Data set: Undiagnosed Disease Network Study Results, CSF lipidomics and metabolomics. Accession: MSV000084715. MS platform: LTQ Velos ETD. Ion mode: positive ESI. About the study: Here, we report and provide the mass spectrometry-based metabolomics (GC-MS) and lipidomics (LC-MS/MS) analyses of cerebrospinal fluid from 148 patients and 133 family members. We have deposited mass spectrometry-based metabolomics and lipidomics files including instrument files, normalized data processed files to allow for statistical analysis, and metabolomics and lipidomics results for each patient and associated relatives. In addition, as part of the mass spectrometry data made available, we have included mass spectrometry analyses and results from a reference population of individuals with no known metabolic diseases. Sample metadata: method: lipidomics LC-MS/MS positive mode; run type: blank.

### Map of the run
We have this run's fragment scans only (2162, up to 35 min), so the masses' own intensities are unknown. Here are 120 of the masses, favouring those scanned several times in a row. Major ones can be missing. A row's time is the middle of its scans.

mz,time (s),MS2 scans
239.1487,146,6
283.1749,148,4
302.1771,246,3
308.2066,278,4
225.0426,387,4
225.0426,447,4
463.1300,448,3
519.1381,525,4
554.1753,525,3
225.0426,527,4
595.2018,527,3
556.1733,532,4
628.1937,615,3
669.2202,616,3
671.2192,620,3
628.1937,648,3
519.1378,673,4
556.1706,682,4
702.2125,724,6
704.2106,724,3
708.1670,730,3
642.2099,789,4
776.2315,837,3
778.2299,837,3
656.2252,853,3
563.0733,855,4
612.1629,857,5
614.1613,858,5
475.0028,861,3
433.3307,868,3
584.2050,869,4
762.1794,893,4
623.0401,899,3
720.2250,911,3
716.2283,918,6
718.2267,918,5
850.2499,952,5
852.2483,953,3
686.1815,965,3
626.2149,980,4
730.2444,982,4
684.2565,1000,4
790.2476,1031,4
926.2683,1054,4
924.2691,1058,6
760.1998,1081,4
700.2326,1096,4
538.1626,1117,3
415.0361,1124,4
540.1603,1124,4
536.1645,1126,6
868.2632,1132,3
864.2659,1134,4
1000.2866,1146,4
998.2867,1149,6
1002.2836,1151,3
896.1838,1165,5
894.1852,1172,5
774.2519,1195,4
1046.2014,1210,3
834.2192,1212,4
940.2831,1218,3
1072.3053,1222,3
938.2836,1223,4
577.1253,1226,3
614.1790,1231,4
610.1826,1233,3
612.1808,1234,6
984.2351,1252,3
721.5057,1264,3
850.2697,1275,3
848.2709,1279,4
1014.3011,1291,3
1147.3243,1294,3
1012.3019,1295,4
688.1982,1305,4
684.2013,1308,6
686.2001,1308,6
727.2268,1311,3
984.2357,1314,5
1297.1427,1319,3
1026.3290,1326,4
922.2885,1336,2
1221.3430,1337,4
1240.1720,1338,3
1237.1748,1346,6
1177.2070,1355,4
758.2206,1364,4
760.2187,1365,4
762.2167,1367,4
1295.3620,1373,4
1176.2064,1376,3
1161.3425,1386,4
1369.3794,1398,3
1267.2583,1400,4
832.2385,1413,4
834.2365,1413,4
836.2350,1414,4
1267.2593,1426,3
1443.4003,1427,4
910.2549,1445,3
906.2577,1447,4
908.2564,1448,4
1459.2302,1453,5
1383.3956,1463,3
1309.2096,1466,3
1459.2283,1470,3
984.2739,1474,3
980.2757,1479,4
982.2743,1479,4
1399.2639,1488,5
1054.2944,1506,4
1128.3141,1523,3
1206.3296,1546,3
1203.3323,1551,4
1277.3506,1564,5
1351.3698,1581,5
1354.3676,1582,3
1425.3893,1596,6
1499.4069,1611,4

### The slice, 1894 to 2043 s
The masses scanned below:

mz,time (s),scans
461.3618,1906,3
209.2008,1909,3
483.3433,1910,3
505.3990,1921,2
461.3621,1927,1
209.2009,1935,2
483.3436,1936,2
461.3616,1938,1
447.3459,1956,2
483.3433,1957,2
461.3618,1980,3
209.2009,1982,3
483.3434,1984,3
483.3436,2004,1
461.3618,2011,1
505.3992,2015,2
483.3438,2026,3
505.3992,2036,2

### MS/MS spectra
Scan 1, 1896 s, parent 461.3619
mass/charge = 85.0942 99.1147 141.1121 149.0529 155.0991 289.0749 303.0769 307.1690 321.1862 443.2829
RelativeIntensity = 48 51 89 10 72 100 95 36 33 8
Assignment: Ion formula probably C29H49O4+. This ion alone may not settle the call. Much of the strong signal is not assigned to this ion.

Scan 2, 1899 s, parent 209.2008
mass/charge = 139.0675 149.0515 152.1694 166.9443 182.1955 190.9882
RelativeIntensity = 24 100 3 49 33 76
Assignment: Ion formula probably C13H25N2+. A better scan would help confirm this. Much of the strong signal is not assigned to this ion.

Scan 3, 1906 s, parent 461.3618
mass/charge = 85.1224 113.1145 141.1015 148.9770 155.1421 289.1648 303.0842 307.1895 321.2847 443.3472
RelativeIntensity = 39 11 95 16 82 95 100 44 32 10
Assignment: Ion formula probably C29H49O4+. This ion alone may not settle the call. Much of the strong signal is not assigned to this ion.

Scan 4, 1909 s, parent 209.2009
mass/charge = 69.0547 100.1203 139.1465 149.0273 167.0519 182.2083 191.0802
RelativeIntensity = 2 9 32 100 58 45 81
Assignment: Ion formula probably C13H25N2+. A better scan would help confirm this. Much of the strong signal is not assigned to this ion.

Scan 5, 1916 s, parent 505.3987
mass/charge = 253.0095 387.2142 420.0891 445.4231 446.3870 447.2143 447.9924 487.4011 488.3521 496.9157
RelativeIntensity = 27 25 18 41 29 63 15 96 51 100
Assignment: Ion formula probably C30H53N2O4+. A better scan would help confirm this. Much of the strong signal is not assigned to this ion.

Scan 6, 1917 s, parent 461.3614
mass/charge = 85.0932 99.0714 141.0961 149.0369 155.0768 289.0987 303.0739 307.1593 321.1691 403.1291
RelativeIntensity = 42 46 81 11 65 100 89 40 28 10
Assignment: Ion formula probably C29H49O4+. This ion alone may not settle the call. Much of the strong signal is not assigned to this ion.

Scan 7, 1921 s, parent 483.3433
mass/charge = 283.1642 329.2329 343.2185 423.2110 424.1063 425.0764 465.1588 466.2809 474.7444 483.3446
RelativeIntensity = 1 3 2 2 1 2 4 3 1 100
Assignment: Ion formula probably C29H48NaO4+. This ion alone may not settle the call.

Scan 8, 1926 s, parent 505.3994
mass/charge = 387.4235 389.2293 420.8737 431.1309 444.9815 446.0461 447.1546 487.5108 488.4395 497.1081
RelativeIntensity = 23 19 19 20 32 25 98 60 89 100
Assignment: Ion formula probably C30H53N2O4+. A better scan would help confirm this. Much of the strong signal is not assigned to this ion.

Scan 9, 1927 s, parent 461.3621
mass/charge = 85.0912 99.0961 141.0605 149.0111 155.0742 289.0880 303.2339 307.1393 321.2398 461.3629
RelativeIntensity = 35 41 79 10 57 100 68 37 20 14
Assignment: Ion formula probably C29H49O4+. This ion alone may not settle the call. Much of the strong signal is not assigned to this ion.

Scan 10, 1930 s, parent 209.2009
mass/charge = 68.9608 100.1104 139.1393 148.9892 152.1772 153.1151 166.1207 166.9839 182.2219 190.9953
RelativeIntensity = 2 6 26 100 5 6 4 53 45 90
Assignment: Ion formula probably C13H25N2+. A better scan would help confirm this. Much of the strong signal is not assigned to this ion.

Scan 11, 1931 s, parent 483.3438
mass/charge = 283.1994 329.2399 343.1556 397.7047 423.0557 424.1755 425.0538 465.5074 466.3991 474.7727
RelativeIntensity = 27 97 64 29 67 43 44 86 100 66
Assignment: Ion formula probably C29H48NaO4+. This ion alone may not settle the call.

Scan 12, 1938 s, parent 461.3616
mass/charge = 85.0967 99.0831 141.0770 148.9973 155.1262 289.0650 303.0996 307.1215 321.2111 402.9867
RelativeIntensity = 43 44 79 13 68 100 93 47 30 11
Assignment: Ion formula probably C29H49O4+. This ion alone may not settle the call. Much of the strong signal is not assigned to this ion.

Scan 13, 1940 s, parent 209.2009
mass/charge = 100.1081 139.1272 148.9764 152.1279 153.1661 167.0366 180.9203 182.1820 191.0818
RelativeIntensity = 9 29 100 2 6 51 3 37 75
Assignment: Ion formula probably C13H25N2+. A better scan would help confirm this. Much of the strong signal is not assigned to this ion.

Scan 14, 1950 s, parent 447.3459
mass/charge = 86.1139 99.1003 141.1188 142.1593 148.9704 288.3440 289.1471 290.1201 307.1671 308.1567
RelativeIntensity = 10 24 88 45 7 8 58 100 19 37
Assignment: Ion formula probably C28H47O4+. A better scan would help confirm this. Much of the strong signal is not assigned to this ion.

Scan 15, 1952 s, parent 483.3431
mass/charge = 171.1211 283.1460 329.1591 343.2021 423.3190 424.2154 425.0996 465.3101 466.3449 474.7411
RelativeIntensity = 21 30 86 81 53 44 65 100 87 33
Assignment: Ion formula probably C29H48NaO4+. This ion alone may not settle the call.

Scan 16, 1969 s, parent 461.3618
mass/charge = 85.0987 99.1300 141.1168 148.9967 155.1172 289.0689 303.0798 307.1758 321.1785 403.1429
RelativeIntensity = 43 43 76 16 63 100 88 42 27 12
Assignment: Ion formula probably C29H49O4+. This ion alone may not settle the call. Much of the strong signal is not assigned to this ion.

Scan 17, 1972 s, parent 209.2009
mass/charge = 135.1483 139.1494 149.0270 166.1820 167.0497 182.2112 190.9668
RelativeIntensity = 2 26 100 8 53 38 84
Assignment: Ion formula C13H25N2+; adduct and structure open. A better scan would help confirm this. Much of the strong signal is not assigned to this ion.

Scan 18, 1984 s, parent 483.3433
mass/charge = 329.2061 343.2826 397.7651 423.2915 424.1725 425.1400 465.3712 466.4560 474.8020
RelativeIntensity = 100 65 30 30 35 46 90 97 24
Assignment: Ion formula probably C29H48NaO4+. This ion alone may not settle the call.

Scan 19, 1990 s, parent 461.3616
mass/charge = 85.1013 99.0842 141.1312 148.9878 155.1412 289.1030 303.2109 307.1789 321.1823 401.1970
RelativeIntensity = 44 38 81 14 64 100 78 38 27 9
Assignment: Ion formula probably C29H49O4+. This ion alone may not settle the call. Much of the strong signal is not assigned to this ion.

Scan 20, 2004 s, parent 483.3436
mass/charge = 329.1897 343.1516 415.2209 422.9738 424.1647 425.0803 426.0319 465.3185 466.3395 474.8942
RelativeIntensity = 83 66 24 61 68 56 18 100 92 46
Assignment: Ion formula probably C29H48NaO4+. This ion alone may not settle the call.

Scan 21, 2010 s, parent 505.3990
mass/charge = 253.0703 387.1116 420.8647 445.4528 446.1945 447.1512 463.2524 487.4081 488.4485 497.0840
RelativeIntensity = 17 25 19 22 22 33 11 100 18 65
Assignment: Ion formula probably C30H53N2O4+. A better scan would help confirm this. Much of the strong signal is not assigned to this ion.

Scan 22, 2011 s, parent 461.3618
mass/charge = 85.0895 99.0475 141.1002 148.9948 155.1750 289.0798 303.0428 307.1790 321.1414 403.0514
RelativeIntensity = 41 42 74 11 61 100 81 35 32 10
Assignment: Ion formula probably C29H49O4+. This ion alone may not settle the call. Much of the strong signal is not assigned to this ion.

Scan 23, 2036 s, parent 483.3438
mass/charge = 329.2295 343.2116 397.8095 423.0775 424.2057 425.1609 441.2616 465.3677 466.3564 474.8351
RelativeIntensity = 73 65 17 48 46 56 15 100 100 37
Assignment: Ion formula probably C29H48NaO4+. This ion alone may not settle the call.

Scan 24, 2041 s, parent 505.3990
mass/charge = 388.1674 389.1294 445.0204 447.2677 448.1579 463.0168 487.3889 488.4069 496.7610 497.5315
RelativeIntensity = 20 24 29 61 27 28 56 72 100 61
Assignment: Precursor loses H2O to 487.3889. Ion formula probably C30H53N2O4+. A better scan would help confirm this. Much of the strong signal is not assigned to this ion.

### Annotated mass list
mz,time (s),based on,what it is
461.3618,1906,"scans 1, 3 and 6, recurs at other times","tentatively C29H49O4+ (the spectrum may be mixed) (perhaps background, or a peak's tail)"
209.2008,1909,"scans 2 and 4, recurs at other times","tentatively C13H25N2+ (the spectrum may be mixed) (perhaps background, or a peak's tail)"
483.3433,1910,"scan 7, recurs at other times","tentatively C29H48NaO4+ (perhaps background, or a peak's tail)"
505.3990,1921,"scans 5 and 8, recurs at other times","tentatively C30H53N2O4+ (the spectrum may be mixed) (perhaps background, or a peak's tail)"
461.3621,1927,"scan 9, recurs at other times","tentatively C29H49O4+ (the spectrum may be mixed) (perhaps background, or a peak's tail)"
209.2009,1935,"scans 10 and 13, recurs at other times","tentatively C13H25N2+ (the spectrum may be mixed) (perhaps background, or a peak's tail)"
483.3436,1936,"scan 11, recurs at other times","tentatively C29H48NaO4+ (perhaps background, or a peak's tail)"
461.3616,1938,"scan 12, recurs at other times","tentatively C29H49O4+ (the spectrum may be mixed) (perhaps background, or a peak's tail)"
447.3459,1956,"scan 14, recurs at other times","tentatively C28H47O4+ (the spectrum may be mixed) (perhaps background, or a peak's tail)"
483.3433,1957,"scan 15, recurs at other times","tentatively C29H48NaO4+ (perhaps background, or a peak's tail)"
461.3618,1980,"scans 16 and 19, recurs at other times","tentatively C29H49O4+ (the spectrum may be mixed) (perhaps background, or a peak's tail)"
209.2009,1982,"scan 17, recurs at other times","probably C13H25N2+ (the spectrum may be mixed) (perhaps background, or a peak's tail)"
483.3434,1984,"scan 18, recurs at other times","tentatively C29H48NaO4+ (perhaps background, or a peak's tail)"
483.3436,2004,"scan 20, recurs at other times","tentatively C29H48NaO4+ (perhaps background, or a peak's tail)"
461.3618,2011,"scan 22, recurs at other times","tentatively C29H49O4+ (the spectrum may be mixed) (perhaps background, or a peak's tail)"
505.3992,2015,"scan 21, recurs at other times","tentatively C30H53N2O4+ (the spectrum may be mixed) (perhaps background, or a peak's tail)"
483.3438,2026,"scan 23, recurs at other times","tentatively C29H48NaO4+ (perhaps background, or a peak's tail)"
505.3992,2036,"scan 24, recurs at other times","tentatively C30H53N2O4+ (the spectrum may be mixed) (perhaps background, or a peak's tail)"